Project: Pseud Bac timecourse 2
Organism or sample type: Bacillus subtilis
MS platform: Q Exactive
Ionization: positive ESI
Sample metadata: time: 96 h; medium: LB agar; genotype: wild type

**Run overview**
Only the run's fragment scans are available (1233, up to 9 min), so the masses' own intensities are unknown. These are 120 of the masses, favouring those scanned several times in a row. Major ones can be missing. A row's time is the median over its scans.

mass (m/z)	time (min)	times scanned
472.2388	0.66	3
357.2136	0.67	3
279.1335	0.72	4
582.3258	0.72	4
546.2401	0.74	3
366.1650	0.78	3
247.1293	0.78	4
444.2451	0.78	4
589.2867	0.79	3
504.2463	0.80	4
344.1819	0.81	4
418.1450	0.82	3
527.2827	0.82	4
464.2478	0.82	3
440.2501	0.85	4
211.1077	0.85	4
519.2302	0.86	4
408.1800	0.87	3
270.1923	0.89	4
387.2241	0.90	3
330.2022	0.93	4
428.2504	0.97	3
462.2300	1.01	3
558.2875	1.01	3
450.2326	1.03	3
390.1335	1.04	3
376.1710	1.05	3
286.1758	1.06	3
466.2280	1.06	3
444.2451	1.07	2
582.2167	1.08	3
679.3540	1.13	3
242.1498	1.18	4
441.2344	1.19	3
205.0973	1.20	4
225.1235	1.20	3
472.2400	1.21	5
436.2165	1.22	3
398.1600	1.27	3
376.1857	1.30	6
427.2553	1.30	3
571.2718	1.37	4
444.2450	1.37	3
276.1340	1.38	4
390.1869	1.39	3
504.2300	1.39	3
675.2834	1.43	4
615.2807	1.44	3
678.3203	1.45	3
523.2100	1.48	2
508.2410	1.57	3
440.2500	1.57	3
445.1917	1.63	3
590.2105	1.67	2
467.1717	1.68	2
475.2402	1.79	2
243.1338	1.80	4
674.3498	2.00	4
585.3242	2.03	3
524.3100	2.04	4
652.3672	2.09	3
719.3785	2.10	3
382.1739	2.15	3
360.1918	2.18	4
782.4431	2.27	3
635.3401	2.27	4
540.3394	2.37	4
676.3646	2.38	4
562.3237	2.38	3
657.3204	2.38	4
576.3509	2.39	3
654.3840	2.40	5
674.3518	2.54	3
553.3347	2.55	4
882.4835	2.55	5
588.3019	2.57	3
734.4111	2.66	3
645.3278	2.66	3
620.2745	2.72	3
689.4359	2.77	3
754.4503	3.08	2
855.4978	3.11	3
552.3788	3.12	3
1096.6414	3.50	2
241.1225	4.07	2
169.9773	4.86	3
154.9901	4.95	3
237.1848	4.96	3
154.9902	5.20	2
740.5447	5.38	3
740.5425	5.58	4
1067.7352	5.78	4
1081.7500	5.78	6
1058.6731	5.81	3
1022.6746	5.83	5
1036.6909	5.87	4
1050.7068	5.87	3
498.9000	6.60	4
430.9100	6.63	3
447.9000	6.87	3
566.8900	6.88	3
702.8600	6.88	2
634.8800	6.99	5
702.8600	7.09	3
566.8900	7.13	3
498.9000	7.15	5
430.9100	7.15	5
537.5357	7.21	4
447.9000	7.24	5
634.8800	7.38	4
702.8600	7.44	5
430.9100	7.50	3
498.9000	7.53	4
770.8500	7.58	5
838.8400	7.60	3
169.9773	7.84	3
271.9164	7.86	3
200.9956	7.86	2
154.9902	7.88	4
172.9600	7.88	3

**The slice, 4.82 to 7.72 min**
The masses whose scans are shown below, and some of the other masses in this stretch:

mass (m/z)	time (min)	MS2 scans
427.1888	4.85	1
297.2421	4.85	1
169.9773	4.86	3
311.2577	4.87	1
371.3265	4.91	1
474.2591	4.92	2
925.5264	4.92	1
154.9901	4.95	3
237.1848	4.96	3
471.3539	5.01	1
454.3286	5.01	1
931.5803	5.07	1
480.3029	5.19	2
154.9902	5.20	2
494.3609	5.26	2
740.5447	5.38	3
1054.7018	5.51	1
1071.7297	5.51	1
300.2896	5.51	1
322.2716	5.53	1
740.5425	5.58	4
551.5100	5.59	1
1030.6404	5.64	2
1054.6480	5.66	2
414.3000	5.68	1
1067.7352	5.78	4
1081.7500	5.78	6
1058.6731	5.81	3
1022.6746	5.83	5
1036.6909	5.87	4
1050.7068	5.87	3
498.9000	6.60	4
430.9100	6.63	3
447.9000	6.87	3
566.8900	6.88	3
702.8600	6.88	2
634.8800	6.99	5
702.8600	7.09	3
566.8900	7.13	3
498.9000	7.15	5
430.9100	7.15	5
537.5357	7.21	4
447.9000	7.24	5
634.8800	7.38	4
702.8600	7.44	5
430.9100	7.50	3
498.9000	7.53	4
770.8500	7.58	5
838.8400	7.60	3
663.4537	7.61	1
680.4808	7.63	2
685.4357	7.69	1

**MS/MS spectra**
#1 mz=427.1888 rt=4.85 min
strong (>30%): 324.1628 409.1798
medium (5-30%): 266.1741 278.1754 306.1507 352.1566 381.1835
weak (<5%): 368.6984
Ion C20H31N2O6S+, likely [M+H]+ of C20H30N2O6S; structure open. Likely class: Carboxylic acids and derivatives.
Fragment ions:
  266.1741 C15H24NO3+
  278.1754 C16H24NO3+
  324.1628 C17H26NO3S+
  352.1566 C18H26NO4S+
  381.1835 C19H29N2O4S+
  409.1798 C20H29N2O5S+

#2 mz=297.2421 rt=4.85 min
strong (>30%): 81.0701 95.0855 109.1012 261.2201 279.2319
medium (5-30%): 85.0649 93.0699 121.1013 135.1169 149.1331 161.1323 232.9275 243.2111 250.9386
Composition C18H33O3+; not identified further.
Fragment ions:
  81.0701 C6H9+
  85.0649 C5H9O+
  93.0699 C7H9+
  95.0855 C7H11+
  109.1012 C8H13+
  121.1013 C9H13+
  135.1169 C10H15+
  149.1331 C11H17+
  161.1323 C12H17+
  243.2111 C18H27+
  279.2319 C18H31O2+

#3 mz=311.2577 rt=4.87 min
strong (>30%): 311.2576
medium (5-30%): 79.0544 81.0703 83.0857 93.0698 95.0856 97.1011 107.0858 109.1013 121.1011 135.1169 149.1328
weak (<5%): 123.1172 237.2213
Composition C19H35O3+; not identified further. Likely class: Glycerolipids.
Fragment ions:
  79.0544 C6H7+
  81.0703 C6H9+
  83.0857 C6H11+
  93.0698 C7H9+
  95.0856 C7H11+
  97.1011 C7H13+
  107.0858 C8H11+
  109.1013 C8H13+
  121.1011 C9H13+
  123.1172 C9H15+
  135.1169 C10H15+
  149.1328 C11H17+
  237.2213 C16H29O+
  311.2576 C19H35O3+ precursor

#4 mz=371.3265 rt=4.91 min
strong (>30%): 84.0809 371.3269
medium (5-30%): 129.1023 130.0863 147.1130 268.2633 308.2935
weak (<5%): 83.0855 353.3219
Composition C21H43N2O3+; not identified further. Likely class: Carboxylic acids and derivatives.
Fragment ions:
  84.0809 C5H10N+
  129.1023 C6H13N2O+
  130.0863 C6H12NO2+
  147.1130 C6H15N2O2+
  268.2633 C17H34NO+
  308.2935 C20H38NO+
  371.3269 C21H43N2O3+ precursor

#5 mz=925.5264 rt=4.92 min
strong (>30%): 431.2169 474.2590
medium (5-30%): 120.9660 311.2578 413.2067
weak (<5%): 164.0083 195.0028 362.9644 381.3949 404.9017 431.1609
Composition C42H84N2NaO14P2+; not identified further. Likely class: Glycerophospholipids.
Fragment ions:
  474.2590 C21H42NNaO7P+

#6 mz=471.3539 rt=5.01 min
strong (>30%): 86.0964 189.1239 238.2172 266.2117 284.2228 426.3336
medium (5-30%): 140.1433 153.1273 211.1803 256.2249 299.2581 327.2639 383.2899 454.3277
Composition C24H47N4O5+; not identified further. Likely class: Peptidomimetics.
Fragment ions:
  86.0964 C5H12N+
  140.1433 C9H18N+
  153.1273 C10H17O+
  189.1239 C8H17N2O3+
  211.1803 C12H23N2O+
  238.2172 C15H28NO+
  266.2117 C16H28NO2+
  284.2228 C16H30NO3+
  299.2581 C18H35O3+
  327.2639 C18H35N2O3+
  383.2899 C21H39N2O4+
  426.3336 C23H44N3O4+
  454.3277 C24H44N3O5+

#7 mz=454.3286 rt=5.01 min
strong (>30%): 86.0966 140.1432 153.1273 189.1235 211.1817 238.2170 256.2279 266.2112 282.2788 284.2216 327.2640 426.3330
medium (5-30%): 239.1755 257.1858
Ion C24H44N3O5+, likely [M+H]+ of C24H43N3O5; structure open. Likely class: Peptidomimetics.
Fragment ions:
  86.0966 C5H12N+
  140.1432 C9H18N+
  153.1273 C10H17O+
  189.1235 C8H17N2O3+
  238.2170 C15H28NO+
  239.1755 C13H23N2O2+
  256.2279 C15H30NO2+
  257.1858 C13H25N2O3+
  266.2112 C16H28NO2+
  282.2788 C18H36NO+
  284.2216 C16H30NO3+
  327.2640 C18H35N2O3+
  426.3330 C23H44N3O4+

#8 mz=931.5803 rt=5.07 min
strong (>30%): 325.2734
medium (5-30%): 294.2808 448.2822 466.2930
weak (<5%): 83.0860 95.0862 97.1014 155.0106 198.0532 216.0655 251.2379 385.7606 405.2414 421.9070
Composition C44H89N2O14P2+; not identified further. Likely class: Glycerophospholipids.
Fragment ions:
  325.2734 C20H37O3+
  448.2822 C22H43NO6P+
  466.2930 C22H45NO7P+

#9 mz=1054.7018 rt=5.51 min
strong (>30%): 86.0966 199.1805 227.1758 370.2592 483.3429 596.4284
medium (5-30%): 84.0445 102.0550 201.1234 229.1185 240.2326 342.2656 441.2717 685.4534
[M+H]+ of C53H95N7O14; a weak lead is CCC(C)CCCCCCCCC(O)CC(=O)NC(CCC(=O)O)C(=O)NC(CC(C)C)C(=O)NC(CC(C)C)C(=O)NC(C(=O)NC(CC(=O)O)C(=O)NC(CC(C)C)C(=O)NC(CC(C)C)C(=O)O)C(C)C or something close to it. Likely class: Carboxylic acids and derivatives.
Fragment ions:
  84.0445 C4H6NO+
  86.0966 C5H12N+
  102.0550 C4H8NO2+
  199.1805 C11H23N2O+
  201.1234 C9H17N2O3+
  227.1758 C12H23N2O2+
  229.1185 C10H17N2O4+
  240.2326 C15H30NO+
Possible structures for C53H95N7O14 [M+H]+ (probability):
  CCC(C)CCCCCCCCC(O)CC(=O)NC(CCC(=O)O)C(=O)NC(CC(C)C)C(=O)NC(CC(C)C)C(=O)NC(C(=O)NC(CC(=O)O)C(=O)NC(CC(C)C)C(=O)NC(CC(C)C)C(=O)O)C(C)C 19%
  CC(C)CCCCCCCCCC(O)CC(=O)NC(CCC(=O)O)C(=O)NC(CC(C)C)C(=O)NC(CC(C)C)C(=O)NC(C(=O)NC(CC(=O)O)C(=O)NC(CC(C)C)C(=O)NC(CC(C)C)C(=O)O)C(C)C 12%
  Gageostatin B, CCC(C)CC(C)CCCCCC(O)CC(=O)NC(CCC(=O)O)C(=O)NC(CC(C)C)C(=O)NC(CC(C)C)C(=O)NC(C(=O)NC(CC(=O)O)C(=O)NC(CC(C)C)C(=O)NC(CC(C)C)C(=O)O)C(C)C 5%
  other 64%

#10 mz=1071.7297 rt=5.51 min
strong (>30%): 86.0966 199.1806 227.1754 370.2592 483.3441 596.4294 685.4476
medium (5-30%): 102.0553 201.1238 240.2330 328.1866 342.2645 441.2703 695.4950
Elutes with scan 9, and together they fit one molecule, C53H95N7O14, as [M+H]+ there and [M+NH4]+ here. [M+NH4]+ of C53H95N7O14; a weak lead is CCC(C)CCCCCCCCC(O)CC(=O)NC(CCC(=O)O)C(=O)NC(CC(C)C)C(=O)NC(CC(C)C)C(=O)NC(C(=O)NC(CC(=O)O)C(=O)NC(CC(C)C)C(=O)NC(CC(C)C)C(=O)O)C(C)C or something close to it. Likely class: Carboxylic acids and derivatives.
Fragment ions:
  86.0966 C5H12N+
  102.0553 C4H8NO2+
  199.1806 C11H23N2O+
  201.1238 C9H17N2O3+
  227.1754 C12H23N2O2+
  240.2330 C15H30NO+
  328.1866 C15H26N3O5+
Possible structures for C53H95N7O14 [M+NH4]+ (probability):
  CCC(C)CCCCCCCCC(O)CC(=O)NC(CCC(=O)O)C(=O)NC(CC(C)C)C(=O)NC(CC(C)C)C(=O)NC(C(=O)NC(CC(=O)O)C(=O)NC(CC(C)C)C(=O)NC(CC(C)C)C(=O)O)C(C)C 20%
  CC(C)CCCCCCCCCC(O)CC(=O)NC(CCC(=O)O)C(=O)NC(CC(C)C)C(=O)NC(CC(C)C)C(=O)NC(C(=O)NC(CC(=O)O)C(=O)NC(CC(C)C)C(=O)NC(CC(C)C)C(=O)O)C(C)C 10%
  Gageostatin B, CCC(C)CC(C)CCCCCC(O)CC(=O)NC(CCC(=O)O)C(=O)NC(CC(C)C)C(=O)NC(CC(C)C)C(=O)NC(C(=O)NC(CC(=O)O)C(=O)NC(CC(C)C)C(=O)NC(CC(C)C)C(=O)O)C(C)C 5%
  other 65%

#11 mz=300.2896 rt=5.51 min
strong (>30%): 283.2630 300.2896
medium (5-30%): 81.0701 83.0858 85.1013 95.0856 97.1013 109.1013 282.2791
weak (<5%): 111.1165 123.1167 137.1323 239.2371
Likely Palmitoylethanolamide, CCCCCCCCCCCCCCCC(=O)NCCO or a close isomer (C18H37NO2, [M+H]+). Likely class: Organonitrogen compounds.
Fragment ions:
  81.0701 C6H9+
  83.0858 C6H11+
  85.1013 C6H13+
  95.0856 C7H11+
  97.1013 C7H13+
  109.1013 C8H13+
  123.1167 C9H15+
  239.2371 C16H31O+
  282.2791 C18H36NO+
  283.2630 C18H35O2+
  300.2896 C18H38NO2+ precursor

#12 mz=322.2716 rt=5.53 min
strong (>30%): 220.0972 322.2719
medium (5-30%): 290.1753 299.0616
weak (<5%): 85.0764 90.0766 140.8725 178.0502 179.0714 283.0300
Elutes with scan 11, and the two masses fit one molecule, C18H37NO2, as [M+H]+ there and [M+Na]+ here. The ion is then C18H37NNaO2+.

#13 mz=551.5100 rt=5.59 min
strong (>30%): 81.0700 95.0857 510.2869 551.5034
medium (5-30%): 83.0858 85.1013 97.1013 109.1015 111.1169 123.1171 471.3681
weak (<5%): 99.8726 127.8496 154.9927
Fragments with one fitting formula: 123.1171 C9H15+, 111.1169 C8H15+, 109.1015 C8H13+, 97.1013 C7H13+, 95.0857 C7H11+, 85.1013 C6H13+, 83.0858 C6H11+, 81.0700 C6H9+.

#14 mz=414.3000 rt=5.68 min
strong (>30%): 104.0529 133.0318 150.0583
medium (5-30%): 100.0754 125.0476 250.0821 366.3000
Tentative composition C26H40NO3+. Possibly formed in the source. Much of the strong signal is not assigned to this ion.

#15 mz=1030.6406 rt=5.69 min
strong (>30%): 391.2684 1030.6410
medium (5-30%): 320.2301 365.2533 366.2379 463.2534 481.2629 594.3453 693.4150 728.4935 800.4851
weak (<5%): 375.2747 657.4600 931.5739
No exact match. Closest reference: Surfactin B, CC(C)CCCCCCCCC1CC(=O)NC(CCC(=O)O)C(=O)NC(CC(C)C)C(=O)NC(CC(C)C)C(=O)NC(C(C)C)C(=O)NC(CC(=O)O)C(=O)NC(CC(C)C)C(=O)NC(CC(C)C)C(=O)O1 ([M+Na]+ 1044.6567), shifted by -14.0157 (-CH2). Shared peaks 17, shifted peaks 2. Likely C51H89N7O13, observed as [M+Na]+. Likely change: one CH2 fewer (demethylated form or lower homolog).

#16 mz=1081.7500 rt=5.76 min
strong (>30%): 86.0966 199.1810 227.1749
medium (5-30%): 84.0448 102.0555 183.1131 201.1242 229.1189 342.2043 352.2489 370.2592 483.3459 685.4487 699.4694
Composition C55H101N8O13+; not identified further. Another ion of the same compound would help confirm this.
Fragment ions:
  84.0448 C4H6NO+
  86.0966 C5H12N+
  102.0555 C4H8NO2+
  183.1131 C9H15N2O2+
  199.1810 C11H23N2O+
  201.1242 C9H17N2O3+
  227.1749 C12H23N2O2+
  342.2043 C17H24N7O+

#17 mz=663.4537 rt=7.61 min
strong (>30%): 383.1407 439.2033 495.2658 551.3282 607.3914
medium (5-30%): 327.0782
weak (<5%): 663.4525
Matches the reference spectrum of Tris(2,4-di-tert-butylphenyl)phosphate. Formula C42H63O4P, ion [M+H]+, structure CC(C)(C)c1ccc(OP(=O)(Oc2ccc(C(C)(C)C)cc2C(C)(C)C)Oc2ccc(C(C)(C)C)cc2C(C)(C)C)c(C(C)(C)C)c1. Class: Organic phosphoric acids and derivatives.
Fragment ions:
  383.1407 C22H24O4P+
  439.2033 C26H32O4P+
  495.2658 C30H40O4P+
  551.3282 C34H48O4P+
  607.3914 C38H56O4P+
  663.4525 C42H64O4P+ precursor

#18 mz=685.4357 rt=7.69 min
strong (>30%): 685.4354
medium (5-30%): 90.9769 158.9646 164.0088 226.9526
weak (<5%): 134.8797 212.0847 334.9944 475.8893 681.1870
Elutes with scan 17, and the two masses fit one molecule, C42H63O4P, as [M+H]+ there and [M+Na]+ here. The ion is then C42H63NaO4P+.

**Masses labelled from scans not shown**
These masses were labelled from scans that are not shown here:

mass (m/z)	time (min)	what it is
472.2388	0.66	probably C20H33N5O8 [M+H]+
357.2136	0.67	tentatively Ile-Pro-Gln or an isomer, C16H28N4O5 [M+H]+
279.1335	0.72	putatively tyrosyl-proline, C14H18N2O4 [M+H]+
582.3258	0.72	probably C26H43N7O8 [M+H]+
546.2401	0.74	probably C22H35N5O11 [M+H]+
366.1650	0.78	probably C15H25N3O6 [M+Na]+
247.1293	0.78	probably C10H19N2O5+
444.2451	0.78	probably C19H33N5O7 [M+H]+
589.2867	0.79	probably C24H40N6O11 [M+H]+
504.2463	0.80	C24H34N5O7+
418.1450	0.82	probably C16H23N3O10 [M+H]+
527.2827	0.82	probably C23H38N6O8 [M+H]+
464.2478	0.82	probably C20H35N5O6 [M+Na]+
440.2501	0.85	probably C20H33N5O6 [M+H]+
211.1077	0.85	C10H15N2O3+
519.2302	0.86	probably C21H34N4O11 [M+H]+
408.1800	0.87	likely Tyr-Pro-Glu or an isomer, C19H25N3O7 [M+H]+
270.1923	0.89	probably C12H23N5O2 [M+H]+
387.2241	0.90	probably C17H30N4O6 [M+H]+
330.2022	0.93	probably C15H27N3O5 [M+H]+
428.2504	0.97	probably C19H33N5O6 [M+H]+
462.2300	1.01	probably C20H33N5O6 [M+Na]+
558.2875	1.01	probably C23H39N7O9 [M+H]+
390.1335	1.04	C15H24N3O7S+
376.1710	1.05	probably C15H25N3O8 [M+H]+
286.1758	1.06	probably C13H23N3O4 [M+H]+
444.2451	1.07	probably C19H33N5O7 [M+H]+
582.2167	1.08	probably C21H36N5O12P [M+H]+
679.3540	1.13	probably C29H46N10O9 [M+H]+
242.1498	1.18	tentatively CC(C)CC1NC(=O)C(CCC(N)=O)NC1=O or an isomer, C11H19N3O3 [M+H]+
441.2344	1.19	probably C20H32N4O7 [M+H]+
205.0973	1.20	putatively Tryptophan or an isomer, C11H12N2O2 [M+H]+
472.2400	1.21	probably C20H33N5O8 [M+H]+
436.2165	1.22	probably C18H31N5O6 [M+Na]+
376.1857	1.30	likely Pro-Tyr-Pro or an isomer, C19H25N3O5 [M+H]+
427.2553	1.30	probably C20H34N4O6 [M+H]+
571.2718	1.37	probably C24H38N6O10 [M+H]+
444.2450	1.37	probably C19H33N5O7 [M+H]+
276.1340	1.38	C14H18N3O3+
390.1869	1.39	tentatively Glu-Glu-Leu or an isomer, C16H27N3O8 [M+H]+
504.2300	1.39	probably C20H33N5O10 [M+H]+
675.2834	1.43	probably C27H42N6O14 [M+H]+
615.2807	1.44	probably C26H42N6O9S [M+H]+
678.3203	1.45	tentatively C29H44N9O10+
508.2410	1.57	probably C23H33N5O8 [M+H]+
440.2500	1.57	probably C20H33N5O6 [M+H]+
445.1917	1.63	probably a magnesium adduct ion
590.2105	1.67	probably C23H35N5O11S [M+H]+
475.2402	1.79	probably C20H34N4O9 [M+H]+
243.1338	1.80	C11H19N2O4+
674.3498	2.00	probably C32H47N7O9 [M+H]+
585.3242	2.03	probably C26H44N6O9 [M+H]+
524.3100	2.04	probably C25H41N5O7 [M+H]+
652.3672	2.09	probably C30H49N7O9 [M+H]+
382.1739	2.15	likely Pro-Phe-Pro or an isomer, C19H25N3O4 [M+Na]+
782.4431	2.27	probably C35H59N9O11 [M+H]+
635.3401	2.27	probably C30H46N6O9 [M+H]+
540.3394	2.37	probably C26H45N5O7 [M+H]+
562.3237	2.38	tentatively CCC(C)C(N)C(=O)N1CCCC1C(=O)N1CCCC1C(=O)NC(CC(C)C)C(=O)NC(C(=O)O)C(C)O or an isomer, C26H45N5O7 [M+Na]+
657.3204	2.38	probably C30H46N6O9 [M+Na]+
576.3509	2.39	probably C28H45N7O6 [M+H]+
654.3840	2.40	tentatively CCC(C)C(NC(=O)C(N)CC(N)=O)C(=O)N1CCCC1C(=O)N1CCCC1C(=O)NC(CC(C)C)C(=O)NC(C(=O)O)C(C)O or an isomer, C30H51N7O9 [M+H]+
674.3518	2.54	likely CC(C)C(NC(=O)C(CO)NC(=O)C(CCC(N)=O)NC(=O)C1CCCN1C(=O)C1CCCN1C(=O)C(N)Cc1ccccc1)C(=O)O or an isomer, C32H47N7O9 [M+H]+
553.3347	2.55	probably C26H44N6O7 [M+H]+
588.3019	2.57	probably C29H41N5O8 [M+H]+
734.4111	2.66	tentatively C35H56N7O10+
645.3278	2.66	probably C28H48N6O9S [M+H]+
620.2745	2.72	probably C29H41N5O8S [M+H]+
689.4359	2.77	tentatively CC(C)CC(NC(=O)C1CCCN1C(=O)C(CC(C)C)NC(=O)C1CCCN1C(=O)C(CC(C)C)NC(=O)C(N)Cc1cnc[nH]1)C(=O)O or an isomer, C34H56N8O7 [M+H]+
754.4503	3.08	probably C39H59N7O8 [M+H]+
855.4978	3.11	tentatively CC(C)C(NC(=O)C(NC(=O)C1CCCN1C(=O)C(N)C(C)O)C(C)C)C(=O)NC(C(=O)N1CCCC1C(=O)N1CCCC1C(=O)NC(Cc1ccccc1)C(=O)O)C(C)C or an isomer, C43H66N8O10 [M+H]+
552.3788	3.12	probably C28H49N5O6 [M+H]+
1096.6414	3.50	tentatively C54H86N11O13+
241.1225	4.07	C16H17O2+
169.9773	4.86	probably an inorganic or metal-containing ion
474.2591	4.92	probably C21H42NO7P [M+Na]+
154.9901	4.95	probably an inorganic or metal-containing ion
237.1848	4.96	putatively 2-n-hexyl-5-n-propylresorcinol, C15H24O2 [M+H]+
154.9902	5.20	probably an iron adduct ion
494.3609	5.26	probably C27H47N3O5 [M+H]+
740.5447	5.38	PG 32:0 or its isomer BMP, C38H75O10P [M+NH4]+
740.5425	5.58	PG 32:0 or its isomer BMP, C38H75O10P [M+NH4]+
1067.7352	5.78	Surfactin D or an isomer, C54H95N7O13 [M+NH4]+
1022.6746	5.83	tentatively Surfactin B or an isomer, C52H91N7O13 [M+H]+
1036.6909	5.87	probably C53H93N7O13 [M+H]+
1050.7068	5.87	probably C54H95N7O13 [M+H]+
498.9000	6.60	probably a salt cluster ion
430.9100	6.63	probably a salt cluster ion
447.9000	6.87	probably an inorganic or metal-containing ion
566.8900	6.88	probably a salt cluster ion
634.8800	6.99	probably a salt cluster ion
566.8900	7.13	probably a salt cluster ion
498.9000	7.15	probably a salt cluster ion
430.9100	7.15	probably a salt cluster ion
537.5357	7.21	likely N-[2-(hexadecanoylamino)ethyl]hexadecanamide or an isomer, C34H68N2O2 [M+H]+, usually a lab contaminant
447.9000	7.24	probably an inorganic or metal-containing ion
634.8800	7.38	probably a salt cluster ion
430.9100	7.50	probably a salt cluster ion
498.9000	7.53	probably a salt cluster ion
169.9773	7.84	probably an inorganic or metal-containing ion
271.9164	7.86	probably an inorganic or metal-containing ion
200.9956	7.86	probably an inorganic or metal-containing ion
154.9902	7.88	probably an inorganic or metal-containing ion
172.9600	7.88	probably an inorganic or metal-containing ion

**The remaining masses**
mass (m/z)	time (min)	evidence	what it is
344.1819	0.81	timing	probably [M+H]+ of the molecule that gives 366.1650 (C15H25N3O6)
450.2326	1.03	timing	probably [M+Na]+ of the molecule that gives 428.2504 (C19H33N5O6)
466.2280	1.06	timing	probably [M+Na]+ of the molecule that gives 444.2451 (C19H33N5O7)
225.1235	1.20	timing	probably [M+H-NH3]+ of the molecule that gives 242.1498 (tentatively CC(C)CC1NC(=O)C(CCC(N)=O)NC1=O or an isomer)
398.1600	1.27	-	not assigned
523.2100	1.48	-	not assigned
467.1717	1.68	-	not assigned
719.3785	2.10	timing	probably [2M+H]+ of the molecule that gives 382.1739 (likely Pro-Phe-Pro or an isomer)
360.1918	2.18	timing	probably [M+H]+ of the molecule that gives 382.1739 (likely Pro-Phe-Pro or an isomer)
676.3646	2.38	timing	probably [M+Na]+ of the molecule that gives 654.3840 (C30H51N7O9)
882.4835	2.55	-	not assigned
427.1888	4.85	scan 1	probably C20H30N2O6S [M+H]+
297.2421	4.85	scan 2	C18H33O3+
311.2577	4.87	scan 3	C19H35O3+
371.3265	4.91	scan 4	C21H43N2O3+
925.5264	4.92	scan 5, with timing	probably [2M+Na]+ of the molecule that gives 474.2591 (C21H42NO7P)
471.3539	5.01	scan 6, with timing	probably [M+NH4]+ of the molecule that gives 454.3286 (C24H43N3O5)
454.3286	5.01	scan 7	probably C24H43N3O5 [M+H]+
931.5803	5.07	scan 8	C44H89N2O14P2+
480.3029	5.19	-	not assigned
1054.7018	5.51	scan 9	tentatively CCC(C)CCCCCCCCC(O)CC(=O)NC(CCC(=O)O)C(=O)NC(CC(C)C)C(=O)NC(CC(C)C)C(=O)NC(C(=O)NC(CC(=O)O)C(=O)NC(CC(C)C)C(=O)NC(CC(C)C)C(=O)O)C(C)C or an isomer, C53H95N7O14 [M+H]+
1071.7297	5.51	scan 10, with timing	probably [M+NH4]+ of the molecule that gives 1054.7018 (C53H95N7O14)
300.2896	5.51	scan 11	likely Palmitoylethanolamide or an isomer, C18H37NO2 [M+H]+
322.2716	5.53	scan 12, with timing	probably [M+Na]+ of the molecule that gives 300.2896 (likely Palmitoylethanolamide or an isomer)
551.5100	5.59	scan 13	not assigned
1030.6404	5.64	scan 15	probably C51H89N7O13 [M+Na]+
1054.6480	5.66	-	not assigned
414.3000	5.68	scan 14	tentatively C26H40NO3+ (the spectrum may be mixed)
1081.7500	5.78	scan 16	probably C55H101N8O13+
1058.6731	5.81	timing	probably [M+Na]+ of the molecule that gives 1036.6909 (C53H93N7O13)
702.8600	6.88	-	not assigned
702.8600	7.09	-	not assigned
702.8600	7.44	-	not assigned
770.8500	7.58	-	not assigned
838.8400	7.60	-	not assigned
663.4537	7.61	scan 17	putatively Tris(2,4-di-tert-butylphenyl)phosphate, C42H63O4P [M+H]+, usually a lab contaminant
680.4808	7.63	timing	probably [M+NH4]+ of the molecule that gives 663.4537 (putatively Tris(2,4-di-tert-butylphenyl)phosphate), usually a lab contaminant
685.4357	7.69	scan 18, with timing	probably [M+Na]+ of the molecule that gives 663.4537 (putatively Tris(2,4-di-tert-butylphenyl)phosphate), usually a lab contaminant

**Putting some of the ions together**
- At 0.78 min, 2 masses probably come from one molecule, C15H25N3O6: 366.1650 [M+Na]+ and 344.1819 [M+H]+.
- At 0.97 min, 2 masses probably come from one molecule, C19H33N5O6: 428.2504 [M+H]+ and 450.2326 [M+Na]+.
- At 1.07 min, 2 masses probably come from one molecule, C19H33N5O7: 444.2451 [M+H]+ and 466.2280 [M+Na]+.
- At 1.18 min, 2 masses probably come from one molecule, tentatively CC(C)CC1NC(=O)C(CCC(N)=O)NC1=O or an isomer (C11H19N3O3): 242.1498 [M+H]+ and 225.1235 [M+H-NH3]+.
- At 2.15 min, 3 masses probably come from one molecule, likely Pro-Phe-Pro or an isomer (C19H25N3O4): 382.1739 [M+Na]+, 360.1918 [M+H]+ and 719.3785 [2M+H]+.
- At 2.40 min, 2 masses probably come from one molecule, tentatively CCC(C)C(NC(=O)C(N)CC(N)=O)C(=O)N1CCCC1C(=O)N1CCCC1C(=O)NC(CC(C)C)C(=O)NC(C(=O)O)C(C)O or an isomer (C30H51N7O9): 654.3840 [M+H]+ and 676.3646 [M+Na]+.
- At 4.92 min, 2 masses probably come from one molecule, C21H42NO7P: 474.2591 [M+Na]+ and 925.5264 [2M+Na]+.
- At 5.01 min, 2 masses probably come from one molecule, C24H43N3O5: 454.3286 [M+H]+ and 471.3539 [M+NH4]+.
- At 5.51 min, 2 masses probably come from one molecule, tentatively CCC(C)CCCCCCCCC(O)CC(=O)NC(CCC(=O)O)C(=O)NC(CC(C)C)C(=O)NC(CC(C)C)C(=O)NC(C(=O)NC(CC(=O)O)C(=O)NC(CC(C)C)C(=O)NC(CC(C)C)C(=O)O)C(C)C or an isomer (C53H95N7O14): 1054.7018 [M+H]+ and 1071.7297 [M+NH4]+.
- At 5.51 min, 2 masses probably come from one molecule, likely Palmitoylethanolamide or an isomer (C18H37NO2): 300.2896 [M+H]+ and 322.2716 [M+Na]+.
- At 5.87 min, 2 masses probably come from one molecule, C53H93N7O13: 1036.6909 [M+H]+ and 1058.6731 [M+Na]+.
- At 7.61 min, 3 masses probably come from one molecule, putatively Tris(2,4-di-tert-butylphenyl)phosphate (C42H63O4P), usually a lab contaminant: 663.4537 [M+H]+, 685.4357 [M+Na]+ and 680.4808 [M+NH4]+.